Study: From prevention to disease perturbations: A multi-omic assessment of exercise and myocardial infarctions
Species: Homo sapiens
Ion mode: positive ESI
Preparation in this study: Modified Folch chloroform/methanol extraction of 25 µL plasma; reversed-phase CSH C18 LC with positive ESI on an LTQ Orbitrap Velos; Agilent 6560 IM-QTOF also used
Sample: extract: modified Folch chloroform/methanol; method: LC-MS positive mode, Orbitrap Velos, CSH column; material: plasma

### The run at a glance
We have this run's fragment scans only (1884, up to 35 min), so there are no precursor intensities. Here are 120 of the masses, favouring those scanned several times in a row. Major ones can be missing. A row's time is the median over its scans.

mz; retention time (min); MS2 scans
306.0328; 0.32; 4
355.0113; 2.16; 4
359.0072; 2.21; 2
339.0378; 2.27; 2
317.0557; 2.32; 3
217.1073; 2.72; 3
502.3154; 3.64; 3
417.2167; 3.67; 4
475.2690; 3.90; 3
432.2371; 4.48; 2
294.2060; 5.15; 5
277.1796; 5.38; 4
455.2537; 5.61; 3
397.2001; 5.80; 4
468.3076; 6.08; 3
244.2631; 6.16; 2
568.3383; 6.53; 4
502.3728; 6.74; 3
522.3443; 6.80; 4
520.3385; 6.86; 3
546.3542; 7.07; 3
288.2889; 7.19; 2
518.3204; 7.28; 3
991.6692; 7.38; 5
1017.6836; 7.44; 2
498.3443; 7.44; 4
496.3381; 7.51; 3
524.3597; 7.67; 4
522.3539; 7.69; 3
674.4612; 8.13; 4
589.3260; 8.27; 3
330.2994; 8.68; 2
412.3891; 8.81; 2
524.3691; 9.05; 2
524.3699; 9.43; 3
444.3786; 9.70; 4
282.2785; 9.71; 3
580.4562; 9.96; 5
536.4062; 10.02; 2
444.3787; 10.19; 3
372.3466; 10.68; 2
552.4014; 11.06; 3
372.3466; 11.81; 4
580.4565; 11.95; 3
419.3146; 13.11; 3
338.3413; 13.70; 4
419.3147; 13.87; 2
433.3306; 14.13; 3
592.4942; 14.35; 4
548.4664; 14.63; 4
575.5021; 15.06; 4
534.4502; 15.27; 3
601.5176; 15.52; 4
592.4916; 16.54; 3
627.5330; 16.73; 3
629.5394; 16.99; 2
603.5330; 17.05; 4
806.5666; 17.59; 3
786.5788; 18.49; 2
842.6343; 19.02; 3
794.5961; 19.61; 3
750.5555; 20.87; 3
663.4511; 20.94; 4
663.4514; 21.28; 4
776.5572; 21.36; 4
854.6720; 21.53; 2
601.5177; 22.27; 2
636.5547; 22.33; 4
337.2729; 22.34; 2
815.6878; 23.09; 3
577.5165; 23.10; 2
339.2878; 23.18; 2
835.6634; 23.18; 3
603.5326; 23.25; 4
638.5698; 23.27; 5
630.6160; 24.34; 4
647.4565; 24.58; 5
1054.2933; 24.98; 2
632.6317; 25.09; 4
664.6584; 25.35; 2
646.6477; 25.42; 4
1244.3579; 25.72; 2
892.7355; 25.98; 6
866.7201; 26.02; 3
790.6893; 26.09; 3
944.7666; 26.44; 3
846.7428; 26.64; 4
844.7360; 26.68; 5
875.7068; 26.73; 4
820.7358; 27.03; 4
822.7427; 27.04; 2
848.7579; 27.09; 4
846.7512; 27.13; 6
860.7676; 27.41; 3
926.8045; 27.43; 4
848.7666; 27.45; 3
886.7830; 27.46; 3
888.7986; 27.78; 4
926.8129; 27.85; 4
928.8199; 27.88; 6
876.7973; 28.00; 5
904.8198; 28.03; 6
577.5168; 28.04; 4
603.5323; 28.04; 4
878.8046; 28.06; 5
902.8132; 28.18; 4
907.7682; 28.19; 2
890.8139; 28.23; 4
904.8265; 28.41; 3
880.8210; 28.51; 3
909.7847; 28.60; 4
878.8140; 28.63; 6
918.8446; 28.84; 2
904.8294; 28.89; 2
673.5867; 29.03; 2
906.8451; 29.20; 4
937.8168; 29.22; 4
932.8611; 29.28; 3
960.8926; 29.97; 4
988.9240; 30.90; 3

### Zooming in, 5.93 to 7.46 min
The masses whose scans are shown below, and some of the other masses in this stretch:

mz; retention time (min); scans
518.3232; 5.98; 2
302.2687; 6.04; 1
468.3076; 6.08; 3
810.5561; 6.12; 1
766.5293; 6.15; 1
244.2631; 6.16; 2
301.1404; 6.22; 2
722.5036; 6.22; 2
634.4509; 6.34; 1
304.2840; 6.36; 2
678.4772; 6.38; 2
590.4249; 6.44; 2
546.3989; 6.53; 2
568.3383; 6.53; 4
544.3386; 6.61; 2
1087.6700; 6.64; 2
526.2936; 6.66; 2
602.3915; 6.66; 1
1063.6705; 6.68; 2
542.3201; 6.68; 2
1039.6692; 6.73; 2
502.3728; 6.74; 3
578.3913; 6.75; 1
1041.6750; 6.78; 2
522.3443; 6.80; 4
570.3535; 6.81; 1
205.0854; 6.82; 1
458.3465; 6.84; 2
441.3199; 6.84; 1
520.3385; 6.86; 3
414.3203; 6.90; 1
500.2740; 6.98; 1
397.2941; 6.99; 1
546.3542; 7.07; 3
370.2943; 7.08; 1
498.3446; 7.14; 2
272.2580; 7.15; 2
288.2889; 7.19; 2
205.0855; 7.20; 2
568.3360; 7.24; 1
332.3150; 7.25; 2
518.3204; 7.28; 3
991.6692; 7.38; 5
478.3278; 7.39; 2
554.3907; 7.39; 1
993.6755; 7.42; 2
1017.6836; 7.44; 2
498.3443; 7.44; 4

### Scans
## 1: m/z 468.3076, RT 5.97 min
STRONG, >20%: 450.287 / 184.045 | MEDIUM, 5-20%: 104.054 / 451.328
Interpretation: Best ion formula, uncertain: C22H47NO7P+. This scan alone may not settle the call. Some main peaks are unassigned, so the spectrum may be mixed.

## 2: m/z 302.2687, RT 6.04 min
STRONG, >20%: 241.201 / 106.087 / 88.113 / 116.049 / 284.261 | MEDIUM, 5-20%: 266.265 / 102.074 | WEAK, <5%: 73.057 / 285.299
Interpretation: The ion is C17H36NO3+. This scan alone may not settle the call.

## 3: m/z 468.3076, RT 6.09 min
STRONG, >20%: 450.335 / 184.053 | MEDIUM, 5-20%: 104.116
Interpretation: The ion is C22H47NO7P+. This scan alone may not settle the call. Some main peaks are unassigned, so the spectrum may be mixed.

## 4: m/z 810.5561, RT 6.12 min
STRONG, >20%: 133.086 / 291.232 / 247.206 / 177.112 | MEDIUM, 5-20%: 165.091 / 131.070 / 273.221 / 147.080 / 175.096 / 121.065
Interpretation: [M+NH4]+ of C41H76O14; a weak lead is CCCCCCCCCc1ccc(OCCOCCOCCOCCOCCOCCOCCOCCOCCOCCOCCOCCOCCO)cc1 or something close to it. Confidence 0.53. Likely class: Phenol ethers.
Possible structures for C41H76O14 [M+NH4]+ (probability):
- 0.38 CCCCCCCCCc1ccc(OCCOCCOCCOCCOCCOCCOCCOCCOCCOCCOCCOCCOCCO)cc1
- 0.06 CCC(C)CCC(CC)c1ccc(OCCOCCOCCOCCOCCOCCOCCOCCOCCOCCOCCOCCOCCO)cc1
- 0.05 CCCCCCC(C)(C)c1ccc(OCCOCCOCCOCCOCCOCCOCCOCCOCCOCCOCCOCCOCCO)cc1
- 0.04 CCCCCC(C)(CC)c1ccc(OCCOCCOCCOCCOCCOCCOCCOCCOCCOCCOCCOCCOCCO)cc1
- 0.47 other
Peak assignments:
- 291.232: C19H31O2+
- 273.221: C19H29O+
- 247.206: C17H27O+
- 177.112: C8H17O4+
- 175.096: C8H15O4+
- 165.091: C10H13O2+
- 147.080: C10H11O+
- 133.086: C6H13O3+
- 131.070: C6H11O3+
- 121.065: C8H9O+

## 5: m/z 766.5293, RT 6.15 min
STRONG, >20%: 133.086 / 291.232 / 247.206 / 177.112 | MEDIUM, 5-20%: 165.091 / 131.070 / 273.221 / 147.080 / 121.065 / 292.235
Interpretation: [M+NH4]+ of C39H72O13; a weak lead is CCCCCCCCCc1ccc(OCCOCCOCCOCCOCCOCCOCCOCCOCCOCCOCCOCCO)cc1 or something close to it. Confidence 0.53. Likely class: Phenol ethers.
Possible structures for C39H72O13 [M+NH4]+ (probability):
- 0.36 CCCCCCCCCc1ccc(OCCOCCOCCOCCOCCOCCOCCOCCOCCOCCOCCOCCO)cc1
- 0.04 CCC(C)CCC(CC)c1ccc(OCCOCCOCCOCCOCCOCCOCCOCCOCCOCCOCCOCCO)cc1
- 0.03 CCCCCCC(C)(C)c1ccc(OCCOCCOCCOCCOCCOCCOCCOCCOCCOCCOCCOCCO)cc1
- 0.57 other
Peak assignments:
- 291.232: C19H31O2+
- 273.221: C19H29O+
- 247.206: C17H27O+
- 177.112: C8H17O4+
- 165.091: C10H13O2+
- 147.080: C10H11O+
- 133.086: C6H13O3+
- 131.070: C6H11O3+
- 121.065: C8H9O+

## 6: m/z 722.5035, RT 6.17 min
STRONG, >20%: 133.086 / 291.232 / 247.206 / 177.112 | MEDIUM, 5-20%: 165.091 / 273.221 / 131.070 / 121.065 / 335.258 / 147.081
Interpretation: [M+NH4]+ of C37H68O12; a weak lead is CCCCCCCCCc1ccc(OCCOCCOCCOCCOCCOCCOCCOCCOCCOCCOCCO)cc1 or something close to it. Confidence 0.53. Likely class: Phenol ethers.
Possible structures for C37H68O12 [M+NH4]+ (probability):
- 0.39 CCCCCCCCCc1ccc(OCCOCCOCCOCCOCCOCCOCCOCCOCCOCCOCCO)cc1
- 0.05 CCCCCCC(C)(C)c1ccc(OCCOCCOCCOCCOCCOCCOCCOCCOCCOCCOCCO)cc1
- 0.05 CCC(C)CCC(CC)c1ccc(OCCOCCOCCOCCOCCOCCOCCOCCOCCOCCOCCO)cc1
- 0.04 CCCCCC(C)(CC)c1ccc(OCCOCCOCCOCCOCCOCCOCCOCCOCCOCCOCCO)cc1
- 0.47 other
Peak assignments:
- 335.258: C21H35O3+
- 291.232: C19H31O2+
- 273.221: C19H29O+
- 247.206: C17H27O+
- 177.112: C8H17O4+
- 165.091: C10H13O2+
- 147.081: C10H11O+
- 133.086: C6H13O3+
- 131.070: C6H11O3+
- 121.065: C8H9O+

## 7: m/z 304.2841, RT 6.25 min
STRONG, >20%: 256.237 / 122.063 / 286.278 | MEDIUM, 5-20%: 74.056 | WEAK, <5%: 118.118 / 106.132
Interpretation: Best ion formula, uncertain: C17H38NO3+. This scan alone may not settle the call. Some main peaks are unassigned, so the spectrum may be mixed.

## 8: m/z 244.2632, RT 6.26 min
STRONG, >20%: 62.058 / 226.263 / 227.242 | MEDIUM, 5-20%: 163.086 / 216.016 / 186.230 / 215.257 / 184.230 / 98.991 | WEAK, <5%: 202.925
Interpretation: Best ion formula, uncertain: C15H34NO+. This scan alone may not settle the call. Some main peaks are unassigned, so the spectrum may be mixed.

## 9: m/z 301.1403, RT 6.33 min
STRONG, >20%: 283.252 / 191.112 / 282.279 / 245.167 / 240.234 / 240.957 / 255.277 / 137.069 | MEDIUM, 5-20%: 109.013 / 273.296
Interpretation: Best ion formula, uncertain: C16H22NaO4+.

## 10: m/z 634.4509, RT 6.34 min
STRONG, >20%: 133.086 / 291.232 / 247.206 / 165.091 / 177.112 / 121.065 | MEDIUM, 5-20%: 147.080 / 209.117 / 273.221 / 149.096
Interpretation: [M+NH4]+ of C33H60O10; best candidate, uncertain: Nonoxynol-9, CCCCCCCCCc1ccc(OCCOCCOCCOCCOCCOCCOCCOCCOCCO)cc1. Confidence 0.53. Likely class: Phenol ethers.
Possible structures for C33H60O10 [M+NH4]+ (probability):
- 0.53 Nonoxynol-9, CCCCCCCCCc1ccc(OCCOCCOCCOCCOCCOCCOCCOCCOCCO)cc1
- 0.07 CCC(C)CCC(CC)c1ccc(OCCOCCOCCOCCOCCOCCOCCOCCOCCO)cc1
- 0.06 CCC(C)CC(C)(CC)c1ccc(OCCOCCOCCOCCOCCOCCOCCOCCOCCO)cc1
- 0.05 CCCCCCC(C)(C)c1ccc(OCCOCCOCCOCCOCCOCCOCCOCCOCCO)cc1
- 0.29 other
Peak assignments:
- 291.232: C19H31O2+
- 273.221: C19H29O+
- 247.206: C17H27O+
- 209.117: C12H17O3+
- 177.112: C8H17O4+
- 165.091: C10H13O2+
- 149.096: C10H13O+
- 147.080: C10H11O+
- 133.086: C6H13O3+
- 121.065: C8H9O+

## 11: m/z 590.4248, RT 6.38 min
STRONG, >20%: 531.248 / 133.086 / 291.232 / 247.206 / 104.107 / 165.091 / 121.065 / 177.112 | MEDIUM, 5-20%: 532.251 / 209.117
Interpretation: The ion is C31H60NO9+. Confidence 0.98. Likely class: Phenol ethers.
Peak assignments:
- 291.232: C19H31O2+
- 247.206: C17H27O+
- 209.117: C12H17O3+
- 165.091: C10H13O2+
- 121.065: C8H9O+

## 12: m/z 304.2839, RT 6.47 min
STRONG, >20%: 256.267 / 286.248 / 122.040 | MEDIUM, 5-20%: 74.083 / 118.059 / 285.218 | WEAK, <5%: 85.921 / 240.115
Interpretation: Best ion formula, uncertain: C17H38NO3+. This scan alone may not settle the call. Some main peaks are unassigned, so the spectrum may be mixed.

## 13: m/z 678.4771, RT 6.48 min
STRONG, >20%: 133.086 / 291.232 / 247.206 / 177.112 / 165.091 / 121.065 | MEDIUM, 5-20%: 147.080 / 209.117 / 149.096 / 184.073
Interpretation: [M+NH4]+ of C35H64O11; a weak lead is CCCCCCCCCc1ccc(OCCOCCOCCOCCOCCOCCOCCOCCOCCOCCO)cc1 or something close to it. Confidence 0.53. Likely class: Phenol ethers.
Possible structures for C35H64O11 [M+NH4]+ (probability):
- 0.34 CCCCCCCCCc1ccc(OCCOCCOCCOCCOCCOCCOCCOCCOCCOCCO)cc1
- 0.06 CC(C)CC(C)CC(C)c1ccc(OCCOCCOCCOCCOCCOCCOCCOCCOCCOCCO)cc1
- 0.06 CCC(C)CCC(CC)c1ccc(OCCOCCOCCOCCOCCOCCOCCOCCOCCOCCO)cc1
- 0.04 CCCCCCC(C)(C)c1ccc(OCCOCCOCCOCCOCCOCCOCCOCCOCCOCCO)cc1
- 0.03 CC(C)CCCCCCc1ccc(OCCOCCOCCOCCOCCOCCOCCOCCOCCOCCO)cc1
- 0.47 other
Peak assignments:
- 291.232: C19H31O2+
- 247.206: C17H27O+
- 209.117: C12H17O3+
- 177.112: C8H17O4+
- 165.091: C10H13O2+
- 149.096: C10H13O+
- 147.080: C10H11O+
- 133.086: C6H13O3+
- 121.065: C8H9O+

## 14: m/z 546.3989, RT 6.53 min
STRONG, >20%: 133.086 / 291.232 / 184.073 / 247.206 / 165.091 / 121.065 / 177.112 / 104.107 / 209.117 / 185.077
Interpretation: By mass alone: 133.086 C6H13O3+, 121.065 C8H9O+, 104.107 C5H14NO+. Commonly read as 133.086 (polyethylene glycol unit), 104.107 (choline), though other structures fit.

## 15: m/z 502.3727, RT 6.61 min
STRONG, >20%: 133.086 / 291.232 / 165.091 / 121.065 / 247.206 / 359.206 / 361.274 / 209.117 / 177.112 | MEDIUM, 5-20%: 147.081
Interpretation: [M+NH4]+ of C27H48O7; a weak lead is CCCCCCCCCc1ccc(OCCOCCOCCOCCOCCOCCO)cc1 or something close to it. Confidence 0.51. Likely class: Benzene and substituted derivatives.
Possible structures for C27H48O7 [M+NH4]+ (probability):
- 0.37 CCCCCCCCCc1ccc(OCCOCCOCCOCCOCCOCCO)cc1
- 0.29 CCCCCCC(C)(C)c1ccc(OCCOCCOCCOCCOCCOCCO)cc1
- 0.04 CCC(C)CCC(CC)c1ccc(OCCOCCOCCOCCOCCOCCO)cc1
- 0.30 other
Peak assignments:
- 359.206: C18H31O7+ (loss of C9H21N)
- 247.206: C17H27O+
- 209.117: C12H17O3+
- 165.091: C10H13O2+
- 147.081: C10H11O+
- 121.065: C8H9O+

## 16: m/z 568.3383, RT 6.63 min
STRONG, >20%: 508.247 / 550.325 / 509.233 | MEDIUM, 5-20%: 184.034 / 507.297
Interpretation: The ion is C30H51NO7P+. This scan alone may not settle the call. Some main peaks are unassigned, so the spectrum may be mixed.

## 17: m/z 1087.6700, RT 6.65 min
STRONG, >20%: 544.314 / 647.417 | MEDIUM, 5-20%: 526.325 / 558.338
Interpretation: The ion is C56H101N2O14P2+. This scan alone may not settle the call. Some main peaks are unassigned, so the spectrum may be mixed.

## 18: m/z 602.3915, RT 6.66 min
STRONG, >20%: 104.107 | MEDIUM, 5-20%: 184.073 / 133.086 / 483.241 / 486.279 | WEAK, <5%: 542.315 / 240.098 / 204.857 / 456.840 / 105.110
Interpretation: By mass alone: 133.086 C6H13O3+, 104.107 C5H14NO+. Commonly read as 104.107 (choline), though other structures fit.

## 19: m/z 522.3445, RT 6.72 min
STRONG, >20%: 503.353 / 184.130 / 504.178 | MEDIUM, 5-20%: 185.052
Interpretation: The ion is C26H51NO7P+. The selected precursor is its M+2 isotope peak.

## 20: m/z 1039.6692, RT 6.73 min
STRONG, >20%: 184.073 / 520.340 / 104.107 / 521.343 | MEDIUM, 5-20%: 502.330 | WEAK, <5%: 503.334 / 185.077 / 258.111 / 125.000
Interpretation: Best ion formula, uncertain: C52H101N2O14P2+. Confidence 0.84. Likely class: Glycerophospholipids.
Peak assignments:
- 184.073: C5H15NO4P+
- 104.107: C5H14NO+

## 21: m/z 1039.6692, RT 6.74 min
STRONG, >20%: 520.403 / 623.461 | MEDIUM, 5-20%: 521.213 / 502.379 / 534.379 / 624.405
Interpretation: Best ion formula, uncertain: C52H101N2O14P2+. This scan alone may not settle the call. Some main peaks are unassigned, so the spectrum may be mixed.

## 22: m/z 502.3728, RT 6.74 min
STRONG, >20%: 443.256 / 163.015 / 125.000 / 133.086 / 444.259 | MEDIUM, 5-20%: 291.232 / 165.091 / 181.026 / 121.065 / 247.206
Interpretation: Best ion formula, uncertain: C27H52NO7+.

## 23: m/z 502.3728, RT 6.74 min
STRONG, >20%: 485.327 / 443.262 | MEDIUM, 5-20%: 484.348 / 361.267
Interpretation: The ion is C27H52NO7+. This scan alone may not settle the call. Some main peaks are unassigned, so the spectrum may be mixed.

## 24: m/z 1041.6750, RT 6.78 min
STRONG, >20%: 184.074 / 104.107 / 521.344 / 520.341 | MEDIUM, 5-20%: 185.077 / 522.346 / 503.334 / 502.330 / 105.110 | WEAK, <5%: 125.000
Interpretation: Best ion formula, uncertain: C52H101N2O14P2+. The selected precursor is its M+2 isotope peak. Confidence 0.80.

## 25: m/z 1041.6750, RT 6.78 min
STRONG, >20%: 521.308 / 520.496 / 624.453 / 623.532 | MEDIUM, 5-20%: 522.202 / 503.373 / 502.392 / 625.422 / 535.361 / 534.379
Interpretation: Best ion formula, uncertain: C52H101N2O14P2+. The selected precursor is its M+2 isotope peak.

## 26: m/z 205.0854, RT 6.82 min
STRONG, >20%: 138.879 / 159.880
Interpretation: Best ion formula, uncertain: C12H13O3+. This scan alone may not settle the call.

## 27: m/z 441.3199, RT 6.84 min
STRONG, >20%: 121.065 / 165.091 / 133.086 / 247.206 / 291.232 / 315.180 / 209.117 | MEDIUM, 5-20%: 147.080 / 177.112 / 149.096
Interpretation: [M+H]+ of C25H44O6; a weak lead is CCCCCCCCCc1ccc(OCCOCCOCCOCCOCCO)cc1 or something close to it. Confidence 0.52. Likely class: Phenol ethers.
Possible structures for C25H44O6 [M+H]+ (probability):
- 0.21 CCCCCCCCCc1ccc(OCCOCCOCCOCCOCCO)cc1
- 0.09 CCCCCCC(C)(C)c1ccc(OCCOCCOCCOCCOCCO)cc1
- 0.04 CCC(C)CCC(CC)c1ccc(OCCOCCOCCOCCOCCO)cc1
- 0.66 other
Peak assignments:
- 315.180: C16H27O6+ (loss of C9H18)
- 291.232: C19H31O2+ (loss of C6H14O4)
- 247.206: C17H27O+ (loss of C8H18O5)
- 209.117: C12H17O3+
- 165.091: C10H13O2+
- 149.096: C10H13O+
- 147.080: C10H11O+
- 121.065: C8H9O+

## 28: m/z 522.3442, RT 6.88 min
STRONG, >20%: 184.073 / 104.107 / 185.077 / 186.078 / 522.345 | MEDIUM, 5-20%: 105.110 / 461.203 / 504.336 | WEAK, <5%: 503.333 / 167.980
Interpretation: Mass differences fit H2O to 504.336. By mass alone: 104.107 C5H14NO+. Commonly read as 104.107 (choline), though other structures fit.

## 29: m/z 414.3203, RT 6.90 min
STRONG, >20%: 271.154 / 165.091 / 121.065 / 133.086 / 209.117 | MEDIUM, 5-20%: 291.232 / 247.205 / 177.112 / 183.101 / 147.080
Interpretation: Ion C23H44NO5+, likely [M+NH4]+ of C23H40O5; structure open. Confidence 0.97.
Peak assignments:
- 271.154: C14H23O5+ (loss of C9H21N)
- 209.117: C12H17O3+
- 183.101: C10H15O3+
- 165.091: C10H13O2+
- 147.080: C10H11O+
- 121.065: C8H9O+

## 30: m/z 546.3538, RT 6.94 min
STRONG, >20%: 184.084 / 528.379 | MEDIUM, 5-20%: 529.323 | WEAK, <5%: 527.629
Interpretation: Best ion formula, uncertain: C28H53NO7P+. This scan alone may not settle the call. Some main peaks are unassigned, so the spectrum may be mixed.

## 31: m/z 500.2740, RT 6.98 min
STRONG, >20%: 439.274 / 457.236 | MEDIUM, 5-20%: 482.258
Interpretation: The ion is C23H44NNaO7P+. This scan alone may not settle the call.

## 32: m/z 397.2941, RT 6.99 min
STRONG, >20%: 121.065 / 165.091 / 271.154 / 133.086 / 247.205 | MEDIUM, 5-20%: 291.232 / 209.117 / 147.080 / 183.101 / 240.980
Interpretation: [M+H]+ of C23H40O5; a weak lead is nonoxynol 4, CCCCCCCCCc1ccc(OCCOCCOCCOCCO)cc1 or something close to it. Confidence 0.50.
Possible structures for C23H40O5 [M+H]+ (probability):
- 0.08 nonoxynol 4, CCCCCCCCCc1ccc(OCCOCCOCCOCCO)cc1
- 0.06 CCCCCCC(C)(C)c1ccc(OCCOCCOCCOCCO)cc1
- 0.86 other
Peak assignments:
- 291.232: C19H31O2+ (loss of C4H10O3)
- 271.154: C14H23O5+ (loss of C9H18)
- 247.205: C17H27O+ (loss of C6H14O4)
- 209.117: C12H17O3+ (loss of C11H24O2)
- 183.101: C10H15O3+
- 165.091: C10H13O2+
- 147.080: C10H11O+
- 121.065: C8H9O+

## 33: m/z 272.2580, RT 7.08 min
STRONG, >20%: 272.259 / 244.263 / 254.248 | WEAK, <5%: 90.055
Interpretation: Ion C16H34NO2+, likely [M+H]+ of C16H33NO2; structure open. Confidence 0.84.
Peak assignments:
- 272.259: C16H34NO2+ (precursor)
- 254.248: C16H32NO+ (loss of H2O)
- 244.263: C15H34NO+ (loss of CO)
- 90.055: C3H8NO2+ (loss of C13H26)

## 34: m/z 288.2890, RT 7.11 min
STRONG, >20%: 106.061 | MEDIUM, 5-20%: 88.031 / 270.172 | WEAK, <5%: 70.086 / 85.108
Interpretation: Best ion formula, uncertain: C17H38NO2+.

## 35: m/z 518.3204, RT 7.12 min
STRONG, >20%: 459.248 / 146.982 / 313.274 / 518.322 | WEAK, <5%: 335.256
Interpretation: Tentatively the lipid LPC 16:0 (C24H50NO7P, [M+Na]+). Confidence 0.64.
Peak assignments:
- 518.322: C24H50NNaO7P+ (precursor)
- 459.248: C21H41NaO7P+ (loss of C3H9N)
- 313.274: C19H37O3+
- 146.982: C2H5NaO4P+

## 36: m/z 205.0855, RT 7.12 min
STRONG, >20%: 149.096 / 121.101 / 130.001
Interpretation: Ion C12H13O3+, likely [M+H]+ of C12H12O3; structure open. Confidence 0.73.
Possible structures for C12H12O3 [M+H]+ (probability):
- 0.33 3-but-3-en-1-ynyl-4,4-dimethoxycyclohexa-2,5-dien-1-one, C=CC#CC1=CC(=O)C=CC1(OC)OC
- 0.04 5-ethyl-5-methylcyclohepta[c]furan-1,3-dione, CCC1(C)C=CC=C2C(=O)OC(=O)C2=C1
- 0.03 8-methoxy-4,6-dimethylchromen-2-one, COc1cc(C)cc2c(C)cc(=O)oc12
- 0.60 other
Peak assignments:
- 149.096: C10H13O+ (loss of C2O2)
- 121.101: C9H13+ (loss of C3O3)

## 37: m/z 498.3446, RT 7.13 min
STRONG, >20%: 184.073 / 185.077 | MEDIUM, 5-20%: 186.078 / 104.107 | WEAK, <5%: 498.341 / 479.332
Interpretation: Best ion formula, uncertain: C24H51NO7P+. The selected precursor is its M+2 isotope peak. Confidence 0.81.

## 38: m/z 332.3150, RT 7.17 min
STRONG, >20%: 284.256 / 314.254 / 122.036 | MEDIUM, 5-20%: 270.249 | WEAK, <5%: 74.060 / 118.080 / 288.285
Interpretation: Best ion formula, uncertain: C19H42NO3+. This scan alone may not settle the call.

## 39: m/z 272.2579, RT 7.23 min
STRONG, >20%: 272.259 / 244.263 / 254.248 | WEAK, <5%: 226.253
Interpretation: Ion C16H34NO2+, likely [M+H]+ of C16H33NO2; structure open. Confidence 0.84.
Peak assignments:
- 272.259: C16H34NO2+ (precursor)
- 254.248: C16H32NO+ (loss of H2O)
- 244.263: C15H34NO+ (loss of CO)

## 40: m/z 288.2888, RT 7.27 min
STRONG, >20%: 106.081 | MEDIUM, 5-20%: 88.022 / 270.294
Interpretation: The ion is C17H38NO2+.

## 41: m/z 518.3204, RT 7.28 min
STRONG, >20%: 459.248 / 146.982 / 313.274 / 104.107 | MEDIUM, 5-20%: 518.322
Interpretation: Tentatively the lipid LPC 16:0 (C24H50NO7P, [M+Na]+). Confidence 0.64.
Peak assignments:
- 518.322: C24H50NNaO7P+ (precursor)
- 459.248: C21H41NaO7P+ (loss of C3H9N)
- 313.274: C19H37O3+
- 146.982: C2H5NaO4P+
- 104.107: C5H14NO+

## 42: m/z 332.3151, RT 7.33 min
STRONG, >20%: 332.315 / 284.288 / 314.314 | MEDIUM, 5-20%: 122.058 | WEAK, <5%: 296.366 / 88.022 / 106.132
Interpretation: Best ion formula, uncertain: C19H42NO3+. This scan alone may not settle the call.

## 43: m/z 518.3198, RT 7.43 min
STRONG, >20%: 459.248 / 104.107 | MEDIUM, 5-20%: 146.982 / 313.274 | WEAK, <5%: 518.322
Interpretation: Probably LPC 16:0, C24H50NO7P, as [M+Na]+. Confidence 0.73.
Peak assignments:
- 518.322: C24H50NNaO7P+ (precursor)
- 459.248: C21H41NaO7P+ (loss of C3H9N)
- 313.274: C19H37O3+
- 146.982: C2H5NaO4P+
- 104.107: C5H14NO+

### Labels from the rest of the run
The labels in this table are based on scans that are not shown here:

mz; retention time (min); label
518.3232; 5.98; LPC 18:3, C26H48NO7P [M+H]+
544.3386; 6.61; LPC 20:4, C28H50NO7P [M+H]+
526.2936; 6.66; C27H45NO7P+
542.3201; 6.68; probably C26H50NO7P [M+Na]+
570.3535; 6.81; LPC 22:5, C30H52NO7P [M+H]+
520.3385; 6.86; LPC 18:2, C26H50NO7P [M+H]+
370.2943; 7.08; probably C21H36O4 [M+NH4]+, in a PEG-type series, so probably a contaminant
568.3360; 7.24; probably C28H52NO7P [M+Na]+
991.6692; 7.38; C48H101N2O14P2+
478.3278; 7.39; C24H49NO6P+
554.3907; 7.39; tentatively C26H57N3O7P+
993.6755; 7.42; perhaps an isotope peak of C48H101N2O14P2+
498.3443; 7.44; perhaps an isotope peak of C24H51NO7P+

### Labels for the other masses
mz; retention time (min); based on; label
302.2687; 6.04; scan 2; probably C17H36NO3+
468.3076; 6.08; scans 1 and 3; tentatively C22H47NO7P+ (the spectrum may be mixed)
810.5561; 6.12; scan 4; tentatively CCCCCCCCCc1ccc(OCCOCCOCCOCCOCCOCCOCCOCCOCCOCCOCCOCCOCCO)cc1 or an isomer, C41H76O14 [M+NH4]+, usually a lab contaminant
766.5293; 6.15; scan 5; tentatively CCCCCCCCCc1ccc(OCCOCCOCCOCCOCCOCCOCCOCCOCCOCCOCCOCCO)cc1 or an isomer, C39H72O13 [M+NH4]+, usually a lab contaminant
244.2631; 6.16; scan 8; tentatively C15H34NO+ (the spectrum may be mixed)
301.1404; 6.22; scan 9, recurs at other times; tentatively C16H22NaO4+ (perhaps background, or a peak's tail)
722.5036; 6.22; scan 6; tentatively CCCCCCCCCc1ccc(OCCOCCOCCOCCOCCOCCOCCOCCOCCOCCOCCO)cc1 or an isomer, C37H68O12 [M+NH4]+, usually a lab contaminant
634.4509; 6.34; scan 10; tentatively Nonoxynol-9, C33H60O10 [M+NH4]+, usually a lab contaminant
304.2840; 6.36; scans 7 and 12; tentatively C17H38NO3+ (the spectrum may be mixed)
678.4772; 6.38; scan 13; tentatively CCCCCCCCCc1ccc(OCCOCCOCCOCCOCCOCCOCCOCCOCCOCCO)cc1 or an isomer, C35H64O11 [M+NH4]+, usually a lab contaminant
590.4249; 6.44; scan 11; C31H60NO9+, in a PEG-type series, so probably a contaminant
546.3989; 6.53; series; likely an ethoxylated polymer, one of a series 44.026 Da apart in neutral mass
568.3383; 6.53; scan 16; probably C30H51NO7P+ (the spectrum may be mixed)
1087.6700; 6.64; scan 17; probably C56H101N2O14P2+ (the spectrum may be mixed)
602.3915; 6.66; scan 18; unlabelled
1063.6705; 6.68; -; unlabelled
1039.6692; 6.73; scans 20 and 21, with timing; probably [2M+H]+ of the molecule that gives 542.3201 (C26H50NO7P)
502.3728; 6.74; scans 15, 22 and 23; tentatively CCCCCCCCCc1ccc(OCCOCCOCCOCCOCCOCCO)cc1 or an isomer, C27H48O7 [M+NH4]+, usually a lab contaminant
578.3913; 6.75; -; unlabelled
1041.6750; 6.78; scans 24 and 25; perhaps an isotope peak of C52H101N2O14P2+
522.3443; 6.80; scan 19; perhaps an isotope peak of C26H51NO7P+
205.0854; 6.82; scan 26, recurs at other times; tentatively C12H13O3+ (perhaps background, or a peak's tail)
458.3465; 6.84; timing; probably [M+NH4]+ of the molecule that gives 441.3199 (tentatively CCCCCCCCCc1ccc(OCCOCCOCCOCCOCCO)cc1 or an isomer), usually a lab contaminant
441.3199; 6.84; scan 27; tentatively CCCCCCCCCc1ccc(OCCOCCOCCOCCOCCO)cc1 or an isomer, C25H44O6 [M+H]+, usually a lab contaminant
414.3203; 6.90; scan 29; probably C23H40O5 [M+NH4]+, in a PEG-type series, so probably a contaminant
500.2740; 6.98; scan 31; probably C23H44NNaO7P+
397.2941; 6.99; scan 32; tentatively nonoxynol 4 or an isomer, C23H40O5 [M+H]+, usually a lab contaminant
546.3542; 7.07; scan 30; tentatively C28H53NO7P+ (the spectrum may be mixed)
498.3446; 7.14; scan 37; perhaps an isotope peak of C24H51NO7P+
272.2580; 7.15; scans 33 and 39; probably C16H33NO2 [M+H]+
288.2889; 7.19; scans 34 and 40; tentatively C17H38NO2+
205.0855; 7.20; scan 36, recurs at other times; probably C12H12O3 [M+H]+ (perhaps background, or a peak's tail)
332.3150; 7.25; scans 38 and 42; tentatively C19H42NO3+
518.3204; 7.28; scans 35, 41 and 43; likely LPC 16:0, C24H50NO7P [M+Na]+
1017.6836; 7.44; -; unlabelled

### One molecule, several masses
- At 6.68 min, 2 masses probably come from one molecule, C26H50NO7P: 542.3201 [M+Na]+ and 1039.6692 [2M+H]+.
- At 6.84 min, 2 masses probably come from one molecule, tentatively CCCCCCCCCc1ccc(OCCOCCOCCOCCOCCO)cc1 or an isomer (C25H44O6), usually a lab contaminant: 441.3199 [M+H]+ and 458.3465 [M+NH4]+.